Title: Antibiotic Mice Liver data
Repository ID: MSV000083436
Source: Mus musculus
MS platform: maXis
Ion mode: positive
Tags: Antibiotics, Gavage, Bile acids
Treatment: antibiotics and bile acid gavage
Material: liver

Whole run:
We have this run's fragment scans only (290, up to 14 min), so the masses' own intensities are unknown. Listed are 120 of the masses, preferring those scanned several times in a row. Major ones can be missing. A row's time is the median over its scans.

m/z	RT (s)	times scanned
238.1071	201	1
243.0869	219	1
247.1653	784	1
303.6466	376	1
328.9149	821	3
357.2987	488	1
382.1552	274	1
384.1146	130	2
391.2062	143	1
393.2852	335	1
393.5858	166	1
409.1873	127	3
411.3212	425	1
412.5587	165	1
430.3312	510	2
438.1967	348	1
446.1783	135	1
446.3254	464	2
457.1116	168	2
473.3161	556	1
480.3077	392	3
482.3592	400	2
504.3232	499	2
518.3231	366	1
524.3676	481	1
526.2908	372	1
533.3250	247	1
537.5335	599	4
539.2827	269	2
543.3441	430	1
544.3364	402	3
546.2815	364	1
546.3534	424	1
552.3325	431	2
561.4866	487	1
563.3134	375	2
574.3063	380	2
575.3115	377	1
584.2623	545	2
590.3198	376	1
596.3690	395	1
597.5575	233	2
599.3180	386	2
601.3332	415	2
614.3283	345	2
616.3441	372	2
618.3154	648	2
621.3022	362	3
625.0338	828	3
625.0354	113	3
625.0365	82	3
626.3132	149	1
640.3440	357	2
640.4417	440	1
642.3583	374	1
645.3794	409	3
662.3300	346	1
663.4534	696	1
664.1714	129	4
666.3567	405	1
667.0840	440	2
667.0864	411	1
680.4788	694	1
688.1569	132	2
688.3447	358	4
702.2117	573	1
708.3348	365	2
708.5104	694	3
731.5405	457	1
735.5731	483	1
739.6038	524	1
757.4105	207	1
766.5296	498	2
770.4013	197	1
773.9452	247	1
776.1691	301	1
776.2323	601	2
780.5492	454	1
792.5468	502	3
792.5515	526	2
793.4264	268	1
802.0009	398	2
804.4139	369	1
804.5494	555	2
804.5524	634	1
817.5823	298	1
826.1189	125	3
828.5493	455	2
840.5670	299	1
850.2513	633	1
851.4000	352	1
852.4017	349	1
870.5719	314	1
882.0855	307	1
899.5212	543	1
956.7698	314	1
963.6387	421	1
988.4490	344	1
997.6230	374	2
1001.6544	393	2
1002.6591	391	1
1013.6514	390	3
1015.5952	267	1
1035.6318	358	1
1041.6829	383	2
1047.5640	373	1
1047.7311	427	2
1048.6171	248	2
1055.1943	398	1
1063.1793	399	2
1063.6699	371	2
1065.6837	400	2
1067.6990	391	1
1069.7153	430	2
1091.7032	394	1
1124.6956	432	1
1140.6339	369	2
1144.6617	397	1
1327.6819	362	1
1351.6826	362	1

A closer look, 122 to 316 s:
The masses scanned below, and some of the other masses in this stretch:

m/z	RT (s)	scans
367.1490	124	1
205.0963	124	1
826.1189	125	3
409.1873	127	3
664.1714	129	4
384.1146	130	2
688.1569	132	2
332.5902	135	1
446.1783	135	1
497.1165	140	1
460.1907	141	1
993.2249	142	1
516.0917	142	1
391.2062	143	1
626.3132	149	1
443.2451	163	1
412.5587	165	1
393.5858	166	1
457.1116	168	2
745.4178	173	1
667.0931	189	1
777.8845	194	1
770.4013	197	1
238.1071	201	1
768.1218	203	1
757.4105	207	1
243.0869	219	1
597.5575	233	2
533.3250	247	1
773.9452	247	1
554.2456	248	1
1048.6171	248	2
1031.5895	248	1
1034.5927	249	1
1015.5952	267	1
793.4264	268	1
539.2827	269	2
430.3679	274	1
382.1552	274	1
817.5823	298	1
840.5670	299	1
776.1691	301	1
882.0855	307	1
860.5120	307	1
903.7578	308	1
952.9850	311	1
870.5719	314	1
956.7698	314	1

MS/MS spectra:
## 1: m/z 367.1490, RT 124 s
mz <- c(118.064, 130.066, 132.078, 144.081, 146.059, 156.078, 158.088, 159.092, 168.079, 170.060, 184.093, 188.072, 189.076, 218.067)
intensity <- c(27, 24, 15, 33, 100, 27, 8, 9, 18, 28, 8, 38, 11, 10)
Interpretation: Likely 1-beta-D-Glucopyranosyl-L-tryptophan, NC(Cc1cn(C2OC(CO)C(O)C(O)C2O)c2ccccc12)C(=O)O or a close isomer (C17H22N2O7, [M+H]+). (p = 0.82).
Assigned peaks: 118.064 C8H8N+ | 130.066 C9H8N+ | 144.081 C10H10N+ | 146.059 C9H8NO+ | 159.092 C10H11N2+ | 170.060 C11H8NO+
Possible structures for C17H22N2O7 [M+H]+ (probability): 1-beta-D-Glucopyranosyl-L-tryptophan, NC(Cc1cn(C2OC(CO)C(O)C(O)C2O)c2ccccc12)C(=O)O, p=33% | Tryptophan 2-C-mannoside, NC(Cc1c(C2OC(CO)C(O)C(O)C2O)[nH]c2ccccc12)C(=O)O, p=25% | NC(Cc1c[nH]c2ccccc12)C(=O)OC1C(O)OC(CO)C(O)C1O, p=5% | O=C(O)C(Cc1c[nH]c2ccccc12)NC1OC(CO)C(O)C(O)C1O, p=3% | none of these, p=34%

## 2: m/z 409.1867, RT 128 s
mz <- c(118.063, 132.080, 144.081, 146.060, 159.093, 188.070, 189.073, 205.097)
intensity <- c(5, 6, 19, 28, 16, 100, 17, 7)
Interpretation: Ion formula C22H25N4O4+; adduct and structure open. (p = 0.99).
Assigned peaks: 132.080 C9H10N+ | 144.081 C10H10N+ | 146.060 C9H8NO+ | 188.070 C11H10NO2+ | 205.097 C11H13N2O2+

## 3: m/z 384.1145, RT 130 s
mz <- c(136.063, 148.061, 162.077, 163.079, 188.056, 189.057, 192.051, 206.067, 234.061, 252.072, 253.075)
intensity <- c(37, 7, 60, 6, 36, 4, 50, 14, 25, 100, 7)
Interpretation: Level 2: S-N6-succinyladenosine | C14H17N5O8 | [M+H]+ | O=C(O)CC(Nc1ncnc2c1ncn2C1OC(CO)C(O)C1O)C(=O)O.
Assigned peaks: 136.063 C7H8N2O+• | 148.061 C6H6N5+ | 162.077 C7H8N5+ | 188.056 C8H6N5O+ | 192.051 C7H6N5O2+ | 206.067 C8H8N5O2+ | 252.072 C9H10N5O4+ (piece *n1cnc2c(NC(CC(=O)O)C(=O)O)ncnc21)

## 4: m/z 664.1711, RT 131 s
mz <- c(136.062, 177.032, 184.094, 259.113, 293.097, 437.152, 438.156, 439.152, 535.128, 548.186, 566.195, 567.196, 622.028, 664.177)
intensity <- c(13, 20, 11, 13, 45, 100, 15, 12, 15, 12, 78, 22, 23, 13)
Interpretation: Precursor loses H3PO4 to 566.195, C5H7NO3 to 535.128.

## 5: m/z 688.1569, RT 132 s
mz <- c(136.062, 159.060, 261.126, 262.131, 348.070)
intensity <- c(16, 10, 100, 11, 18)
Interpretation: Best structure, with high confidence: 3'-Dephosphocoenzyme A, CC(C)(COP(=O)(O)OP(=O)(O)OCC1OC(n2cnc3c(N)ncnc32)C(O)C1O)C(O)C(=O)NCCC(=O)NCCS (C21H35N7O13P2S, [M+H]+). (p = 0.96). Likely class: Purine nucleotides.
Assigned peaks: 136.062 C5H6N5+ protonated adenine
Possible structures for C21H35N7O13P2S [M+H]+ (probability): 3'-Dephosphocoenzyme A, CC(C)(COP(=O)(O)OP(=O)(O)OCC1OC(n2cnc3c(N)ncnc32)C(O)C1O)C(O)C(=O)NCCC(=O)NCCS, p=96% | none of these, p=4%

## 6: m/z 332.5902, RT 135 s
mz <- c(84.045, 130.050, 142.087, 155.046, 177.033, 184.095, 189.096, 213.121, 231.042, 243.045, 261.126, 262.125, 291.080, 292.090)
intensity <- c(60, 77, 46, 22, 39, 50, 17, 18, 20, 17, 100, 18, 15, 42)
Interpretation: By mass alone: 130.050 C5H8NO3+.

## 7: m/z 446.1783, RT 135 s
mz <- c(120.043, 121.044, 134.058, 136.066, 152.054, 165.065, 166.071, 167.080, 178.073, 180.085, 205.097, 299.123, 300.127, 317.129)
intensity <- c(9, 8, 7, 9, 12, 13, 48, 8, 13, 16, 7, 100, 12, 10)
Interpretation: [M+H]+ of C19H23N7O6, probably Tetrahydrofolic acid, Nc1nc2c(c(=O)[nH]1)NC(CNc1ccc(C(=O)NC(CCC(=O)O)C(=O)O)cc1)CN2. (p = 0.81).
Assigned peaks: 120.043 C7H6NO+ | 152.054 C4H10NO5+ | 165.065 C8H9N2O2+ | 167.080 C8H11N2O2+ | 178.073 C7H8N5O+ | 205.097 C11H13N2O2+
Possible structures for C19H23N7O6 [M+H]+ (probability): Tetrahydrofolic acid, Nc1nc2c(c(=O)[nH]1)NC(CNc1ccc(C(=O)NC(CCC(=O)O)C(=O)O)cc1)CN2, p=81% | none of these, p=19%

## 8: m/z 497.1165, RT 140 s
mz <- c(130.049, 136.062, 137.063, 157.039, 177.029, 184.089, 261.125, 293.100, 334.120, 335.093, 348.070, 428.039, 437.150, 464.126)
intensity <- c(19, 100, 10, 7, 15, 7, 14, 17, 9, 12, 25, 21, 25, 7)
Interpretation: Ion C18H22N6O9P+, likely [M+H]+ of C18H21N6O9P; structure open. (p = 0.76).
Assigned peaks: 130.049 C5H8NO3+ | 136.062 C5H6N5+
Possible structures for C18H21N6O9P [M+H]+ (probability): 2-Amino-3-hydroxy-4-methylbenzoyl-AMP, Cc1ccc(C(=O)OP(=O)(O)OCC2OC(n3cnc4c(N)ncnc43)C(O)C2O)c(N)c1O, p=44% | Cc1ncc(COP(=O)(O)OC2C(CO)OC(n3cnc4c(N)ncnc43)C2O)c(C=O)c1O, p=7% | none of these, p=49%

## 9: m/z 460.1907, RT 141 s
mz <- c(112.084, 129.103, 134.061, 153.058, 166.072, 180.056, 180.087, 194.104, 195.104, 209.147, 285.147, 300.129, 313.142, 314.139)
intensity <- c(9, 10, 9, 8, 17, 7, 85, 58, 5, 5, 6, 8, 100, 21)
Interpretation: Best structure, with high confidence: 5-methyltetrahydrofolic acid, CN1c2c(nc(N)[nH]c2=O)NCC1CNc1ccc(C(=O)NC(CCC(=O)O)C(=O)O)cc1 (C20H25N7O6, [M+H]+). (p = 0.91).
Assigned peaks: 166.072 C6H8N5O+ | 180.087 C7H10N5O+ (piece *C1CNc2nc(N)[nH]c(=O)c2N1C) | 194.104 C10H14N2O2+• | 300.129 C11H18N5O5+
Possible structures for C20H25N7O6 [M+H]+ (probability): 5-methyltetrahydrofolic acid, CN1c2c(nc(N)[nH]c2=O)NCC1CNc1ccc(C(=O)NC(CCC(=O)O)C(=O)O)cc1, p=91% | none of these, p=9%

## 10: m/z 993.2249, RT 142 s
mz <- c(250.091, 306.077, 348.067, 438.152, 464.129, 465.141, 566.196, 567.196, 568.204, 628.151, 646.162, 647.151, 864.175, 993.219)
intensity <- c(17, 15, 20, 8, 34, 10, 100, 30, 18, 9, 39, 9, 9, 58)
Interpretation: Tentative composition C36H43N12O18P2+. This ion alone may not settle the call. (p = 0.62)

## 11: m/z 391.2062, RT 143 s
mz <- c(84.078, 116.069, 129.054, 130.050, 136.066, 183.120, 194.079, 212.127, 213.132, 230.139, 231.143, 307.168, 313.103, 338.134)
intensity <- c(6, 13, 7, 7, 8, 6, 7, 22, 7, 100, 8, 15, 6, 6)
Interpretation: Tentative composition C17H31N2O8+. This scan alone may not settle the call. (p = 0.69).
Assigned peaks: 129.054 C6H9O3+ | 130.050 C5H8NO3+ | 212.127 C11H18NO3+ | 230.139 C11H20NO4+
Possible structures for C17H30N2O8 [M+H]+ (probability): CC(C)CC(NCC(=O)C(O)C(O)C(O)CO)C(=O)N1CCCC1C(=O)O (in silico), p=11% | none of these, p=89%

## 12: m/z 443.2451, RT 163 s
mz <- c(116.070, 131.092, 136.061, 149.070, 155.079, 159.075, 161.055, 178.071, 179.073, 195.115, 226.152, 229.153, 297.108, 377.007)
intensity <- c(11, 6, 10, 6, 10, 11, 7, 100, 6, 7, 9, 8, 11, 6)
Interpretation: By mass alone: 159.075 C6H11N2O3+, 116.070 C5H10NO2+.

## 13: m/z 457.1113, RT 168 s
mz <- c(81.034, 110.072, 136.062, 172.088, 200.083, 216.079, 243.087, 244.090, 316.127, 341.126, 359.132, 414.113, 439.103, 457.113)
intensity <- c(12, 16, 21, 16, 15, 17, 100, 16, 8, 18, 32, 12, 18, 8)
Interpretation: [M+H]+ of C17H21N4O9P, probably flavin mononucleotide, Cc1cc2nc3c(O)nc(=O)nc-3n(CC(O)C(O)C(O)COP(=O)(O)O)c2cc1C. (p = 0.81).
Assigned peaks: 81.034 C5H5O+ | 216.079 C16H10N+ | 316.127 C16H18N3O4+ | 341.126 C15H22N2O5P+ | 359.132 C17H19N4O5+ (piece *CC(O)C(O)C(O)Cn1c2nc(=O)nc(O)c-2nc2cc(C)c(C)cc21) | 457.113 precursor
Possible structures for C17H21N4O9P [M+H]+ (probability): flavin mononucleotide, Cc1cc2nc3c(O)nc(=O)nc-3n(CC(O)C(O)C(O)COP(=O)(O)O)c2cc1C, p=81% | Cc1cc2nc3c(=O)[nH]c(=O)nc-3n(CC(O)C(OP(=O)(O)O)C(O)CO)c2cc1C, p=3% | none of these, p=16%

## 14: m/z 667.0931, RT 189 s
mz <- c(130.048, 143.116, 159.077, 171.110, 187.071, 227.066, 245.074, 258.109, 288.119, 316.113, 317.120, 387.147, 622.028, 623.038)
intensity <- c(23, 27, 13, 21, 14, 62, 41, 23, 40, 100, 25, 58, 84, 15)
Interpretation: Unassigned.

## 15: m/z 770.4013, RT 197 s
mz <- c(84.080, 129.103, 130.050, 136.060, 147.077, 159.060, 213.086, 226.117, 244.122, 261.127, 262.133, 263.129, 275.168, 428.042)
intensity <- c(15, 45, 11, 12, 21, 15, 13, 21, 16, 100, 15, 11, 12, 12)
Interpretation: By mass alone: 130.050 C5H8NO3+, 129.103 C6H13N2O+, 84.080 C5H10N+.

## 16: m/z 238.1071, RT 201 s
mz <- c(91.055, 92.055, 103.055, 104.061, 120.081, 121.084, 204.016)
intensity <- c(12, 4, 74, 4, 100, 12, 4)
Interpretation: Tentative composition C12H16NO4+. This spectrum alone may not be enough to confirm it.

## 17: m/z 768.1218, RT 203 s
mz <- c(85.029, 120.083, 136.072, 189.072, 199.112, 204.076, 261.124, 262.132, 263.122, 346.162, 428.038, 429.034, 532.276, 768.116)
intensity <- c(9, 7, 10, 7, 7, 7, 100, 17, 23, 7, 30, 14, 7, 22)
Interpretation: [M+H]+ of C21H36N7O16P3S, probably Coenzyme a, CC(C)(COP(=O)(O)OP(=O)(O)OCC1OC(n2cnc3c(N)ncnc32)C(O)C1OP(=O)(O)O)C(O)C(=O)NCCC(=O)NCCS. (p = 0.80).
Assigned peaks: 85.029 C4H5O2+ | 120.083 C5H14NS+ | 136.072 C3H10N3O3+ | 768.116 precursor
Possible structures for C21H36N7O16P3S [M+H]+ (probability): Coenzyme a, CC(C)(COP(=O)(O)OP(=O)(O)OCC1OC(n2cnc3c(N)ncnc32)C(O)C1OP(=O)(O)O)C(O)C(=O)NCCC(=O)NCCS, p=80% | CC(C)(COP(=O)(O)OP(=O)(O)OCC1OC(n2cnc3c(N)ncnc32)C(OP(=O)(O)O)C1O)C(O)C(=O)NCCC(=O)NCCS, p=10% | CC(C)(CC(O)C(=O)NCCC(=O)NCCS)OP(=O)(O)OP(=O)(O)OCC1OC(n2cnc3c(N)ncnc32)C(O)C1OP(=O)(O)O, p=6% | none of these, p=4%

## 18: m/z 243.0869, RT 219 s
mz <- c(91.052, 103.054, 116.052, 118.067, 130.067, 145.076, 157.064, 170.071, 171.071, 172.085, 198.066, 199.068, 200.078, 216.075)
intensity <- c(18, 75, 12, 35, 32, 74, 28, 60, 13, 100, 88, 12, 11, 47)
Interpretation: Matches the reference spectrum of lumichrome. Formula C12H10N4O2, ion [M+H]+, structure Cc1cc2nc3c(=O)[nH]c(=O)nc-3[nH]c2cc1C.
Assigned peaks: 103.054 C8H7+ | 145.076 C9H9N2+ (C3H2N2O2 lost) | 170.071 C10H8N3+ (C2H3NO2 lost) | 172.085 C10H10N3+ (C2HNO2 lost) | 198.066 C11H8N3O+ (CH3NO lost) | 216.075 C11H10N3O2+ (HCN lost)

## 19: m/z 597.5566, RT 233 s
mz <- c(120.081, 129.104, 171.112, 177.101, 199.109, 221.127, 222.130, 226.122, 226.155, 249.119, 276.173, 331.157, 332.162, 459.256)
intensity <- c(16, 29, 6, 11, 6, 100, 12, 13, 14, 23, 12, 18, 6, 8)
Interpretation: Formula candidates: C36H73N2O4+ 0.35. By mass alone: 120.081 C8H10N+. Commonly read as 120.081 (phenylalanine immonium), though other structures fit.

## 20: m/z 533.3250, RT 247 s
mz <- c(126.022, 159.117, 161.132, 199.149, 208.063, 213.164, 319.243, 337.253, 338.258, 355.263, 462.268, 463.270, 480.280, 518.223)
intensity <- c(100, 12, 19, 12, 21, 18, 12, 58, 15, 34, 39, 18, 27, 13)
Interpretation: Ion C26H49N2O7S+, likely [M+NH4]+ of C26H45NO7S; structure open. (p = 0.96). Likely class: Steroids and steroid derivatives.
Assigned peaks: 126.022 C2H8NO3S+ | 159.117 C12H15+ | 161.132 C12H17+ | 208.063 C7H14NO4S+ | 213.164 C16H21+ | 319.243 C21H35S+ | 462.268 C26H40NO4S+
Possible structures for C26H45NO7S [M+NH4]+ (probability): taurohyocholic acid, CC(CCC(=O)NCCS(=O)(=O)O)C1CCC2C3C(O)C(O)C4CC(O)CCC4(C)C3CCC12C, p=27% | CC(CCC(=O)NCCS(=O)(=O)O)C1CCC2C3(O)CCC4CC(O)CCC4(C)C3CC(O)C12C, p=5% | CC(CCC(=O)NCCS(=O)(=O)O)C1CCC2(O)C3C(O)CC4CC(O)CCC4(C)C3CCC12C, p=4% | none of these, p=64%

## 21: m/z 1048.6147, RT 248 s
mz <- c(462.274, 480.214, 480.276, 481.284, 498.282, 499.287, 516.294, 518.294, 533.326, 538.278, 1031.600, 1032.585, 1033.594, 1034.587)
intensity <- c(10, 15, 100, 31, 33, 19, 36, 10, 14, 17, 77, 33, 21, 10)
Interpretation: Likely Taurocholic acid, CC(CCC(=O)NCCS(=O)(=O)O)C1CCC2C3C(O)CC4CC(O)CCC4(C)C3CC(O)C12C or a close isomer (C26H45NO7S, [2M+NH4]+). (p = 0.71). Likely class: Steroids and steroid derivatives. This ion alone may not settle the call.
Assigned peaks: 1032.585 C51H90N3O14S2+ (CH4 lost) | 1033.594 C51H91N3O14S2+•

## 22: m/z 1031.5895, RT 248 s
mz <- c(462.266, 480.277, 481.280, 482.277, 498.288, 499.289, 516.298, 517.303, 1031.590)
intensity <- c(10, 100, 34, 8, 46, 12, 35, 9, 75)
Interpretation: Appears at about the same time as scan 21, and together they fit one molecule, C26H45NO7S, as [2M+NH4]+ there and [2M+H]+ here. The ion is then C52H91N2O14S2+.

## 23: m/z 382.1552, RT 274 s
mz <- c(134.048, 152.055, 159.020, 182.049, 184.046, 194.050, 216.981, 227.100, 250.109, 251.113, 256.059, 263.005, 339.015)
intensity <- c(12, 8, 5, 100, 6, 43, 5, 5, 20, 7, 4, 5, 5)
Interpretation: [M+H]+ of C16H23N5O4S, probably CSc1nc(NCC=C(C)C)c2ncn(C3OC(CO)C(O)C3O)c2n1. (p = 0.76).
Assigned peaks: 134.048 C7H6N2O+• | 182.049 C6H8N5S+ | 184.046 C5H6N5O3+ | 194.050 C7H8N5S+
Possible structures for C16H23N5O4S [M+H]+ (probability): CSc1nc(NCC=C(C)C)c2ncn(C3OC(CO)C(O)C3O)c2n1, p=76% | none of these, p=24%

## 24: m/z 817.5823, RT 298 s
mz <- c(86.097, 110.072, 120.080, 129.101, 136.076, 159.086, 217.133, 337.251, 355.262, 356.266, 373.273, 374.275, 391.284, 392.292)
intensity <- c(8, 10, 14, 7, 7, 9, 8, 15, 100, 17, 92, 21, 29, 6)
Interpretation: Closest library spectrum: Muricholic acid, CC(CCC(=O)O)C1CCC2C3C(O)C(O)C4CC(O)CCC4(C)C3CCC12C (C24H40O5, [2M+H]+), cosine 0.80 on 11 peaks; too weak to name it. By mass alone: 136.076 C8H10NO+, 120.080 C8H10N+, 86.097 C5H12N+.

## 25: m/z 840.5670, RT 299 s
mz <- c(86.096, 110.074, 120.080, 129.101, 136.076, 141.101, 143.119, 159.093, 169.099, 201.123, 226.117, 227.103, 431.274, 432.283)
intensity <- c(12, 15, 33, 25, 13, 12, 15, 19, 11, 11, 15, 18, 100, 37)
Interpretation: By mass alone: 136.076 C8H10NO+, 120.080 C8H10N+, 86.096 C5H12N+. Commonly read as 120.080 (phenylalanine immonium), though other structures fit.

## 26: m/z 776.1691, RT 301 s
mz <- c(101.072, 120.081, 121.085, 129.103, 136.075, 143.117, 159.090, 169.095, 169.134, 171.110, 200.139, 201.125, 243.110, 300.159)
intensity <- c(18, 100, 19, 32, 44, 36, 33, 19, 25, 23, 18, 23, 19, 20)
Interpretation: By mass alone: 169.134 C9H17N2O+, 101.072 C4H9N2O+.

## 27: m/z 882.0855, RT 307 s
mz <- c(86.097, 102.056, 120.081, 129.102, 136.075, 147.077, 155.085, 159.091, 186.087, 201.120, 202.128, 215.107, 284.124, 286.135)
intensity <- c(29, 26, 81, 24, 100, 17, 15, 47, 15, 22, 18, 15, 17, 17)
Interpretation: By mass alone: 159.091 C10H11N2+, 155.085 C12H11+, 129.102 C6H13N2O+, 120.081 C8H10N+, 102.056 C4H8NO2+. Commonly read as 159.091 (tryptophan immonium), 120.081 (phenylalanine immonium), though other structures fit.

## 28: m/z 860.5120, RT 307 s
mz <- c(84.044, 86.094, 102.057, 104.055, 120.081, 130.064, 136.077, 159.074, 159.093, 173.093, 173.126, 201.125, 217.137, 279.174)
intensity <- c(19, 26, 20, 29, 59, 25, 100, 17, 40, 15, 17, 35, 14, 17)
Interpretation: By mass alone: 130.064 C9H8N+, 120.081 C8H10N+, 84.044 C4H6NO+. Commonly read as 130.064 (indole methylene), 120.081 (phenylalanine immonium), 84.044 (glutamate or glutamine fragment), though other structures fit.

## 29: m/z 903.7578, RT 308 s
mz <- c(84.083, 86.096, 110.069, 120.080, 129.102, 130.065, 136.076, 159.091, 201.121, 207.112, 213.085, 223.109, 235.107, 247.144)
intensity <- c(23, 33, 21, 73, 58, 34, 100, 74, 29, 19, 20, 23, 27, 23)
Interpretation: By mass alone: 159.091 C10H11N2+, 136.076 C8H10NO+, 130.065 C9H8N+, 129.102 C6H13N2O+, 120.080 C8H10N+, 86.096 C5H12N+. Commonly read as 159.091 (tryptophan immonium), 136.076 (tyrosine immonium), 130.065 (indole methylene), though other structures fit.

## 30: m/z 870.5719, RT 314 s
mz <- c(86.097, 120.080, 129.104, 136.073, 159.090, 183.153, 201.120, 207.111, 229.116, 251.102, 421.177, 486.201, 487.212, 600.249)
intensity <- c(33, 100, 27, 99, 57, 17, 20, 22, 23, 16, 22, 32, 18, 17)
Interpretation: By mass alone: 120.080 C8H10N+. Commonly read as 120.080 (phenylalanine immonium), though other structures fit.

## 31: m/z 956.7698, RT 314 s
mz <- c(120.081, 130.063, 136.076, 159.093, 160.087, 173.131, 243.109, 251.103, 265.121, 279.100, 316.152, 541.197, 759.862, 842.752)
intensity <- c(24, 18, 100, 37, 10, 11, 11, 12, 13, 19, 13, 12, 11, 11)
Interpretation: Tentative composition C62H102NO6+. (p = 0.77).
Assigned peaks: 160.087 C11H12O+• | 173.131 C13H17+ | 243.109 C11H17NO5+• | 265.121 C18H17O2+ | 279.100 C18H15O3+ | 316.152 C18H22NO4+

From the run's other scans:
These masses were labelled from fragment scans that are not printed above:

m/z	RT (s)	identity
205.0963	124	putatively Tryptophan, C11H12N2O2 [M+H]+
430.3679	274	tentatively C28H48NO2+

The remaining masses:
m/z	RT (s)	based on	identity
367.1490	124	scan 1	likely 1-beta-D-Glucopyranosyl-L-tryptophan or an isomer, C17H22N2O7 [M+H]+
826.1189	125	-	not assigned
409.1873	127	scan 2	C22H25N4O4+
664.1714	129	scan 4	not assigned
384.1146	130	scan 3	putatively S-N6-succinyladenosine, C14H17N5O8 [M+H]+
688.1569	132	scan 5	3'-Dephosphocoenzyme A, C21H35N7O13P2S [M+H]+
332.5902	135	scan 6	not assigned
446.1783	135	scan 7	likely Tetrahydrofolic acid, C19H23N7O6 [M+H]+
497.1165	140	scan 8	probably C18H21N6O9P [M+H]+
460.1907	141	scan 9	5-methyltetrahydrofolic acid, C20H25N7O6 [M+H]+
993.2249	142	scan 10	tentatively C36H43N12O18P2+
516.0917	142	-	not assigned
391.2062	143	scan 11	tentatively C17H31N2O8+
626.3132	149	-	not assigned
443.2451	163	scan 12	not assigned
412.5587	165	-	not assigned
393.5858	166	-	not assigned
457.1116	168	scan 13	likely flavin mononucleotide, C17H21N4O9P [M+H]+
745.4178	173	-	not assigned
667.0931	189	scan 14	not assigned
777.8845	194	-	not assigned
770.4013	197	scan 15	not assigned
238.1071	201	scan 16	tentatively C12H16NO4+
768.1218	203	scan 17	likely Coenzyme a, C21H36N7O16P3S [M+H]+
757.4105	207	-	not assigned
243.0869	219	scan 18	putatively lumichrome, C12H10N4O2 [M+H]+
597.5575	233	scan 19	not assigned
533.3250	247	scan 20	probably C26H45NO7S [M+NH4]+
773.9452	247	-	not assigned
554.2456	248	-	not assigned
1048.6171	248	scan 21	likely Taurocholic acid or an isomer, C26H45NO7S [2M+NH4]+
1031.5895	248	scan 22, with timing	probably [2M+H]+ of the molecule that gives 1048.6171 (likely Taurocholic acid or an isomer)
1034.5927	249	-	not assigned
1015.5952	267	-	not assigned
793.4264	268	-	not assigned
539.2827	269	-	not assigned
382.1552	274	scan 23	likely CSc1nc(NCC=C(C)C)c2ncn(C3OC(CO)C(O)C3O)c2n1, C16H23N5O4S [M+H]+
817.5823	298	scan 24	not assigned
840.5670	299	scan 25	not assigned
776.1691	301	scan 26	not assigned
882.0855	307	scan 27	not assigned
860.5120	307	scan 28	not assigned
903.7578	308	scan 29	not assigned
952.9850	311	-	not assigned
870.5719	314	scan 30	not assigned
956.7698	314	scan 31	tentatively C62H102NO6+

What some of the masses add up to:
- At 248 s, 2 masses probably come from one molecule, likely Taurocholic acid or an isomer (C26H45NO7S): 1048.6171 [2M+NH4]+ and 1031.5895 [2M+H]+.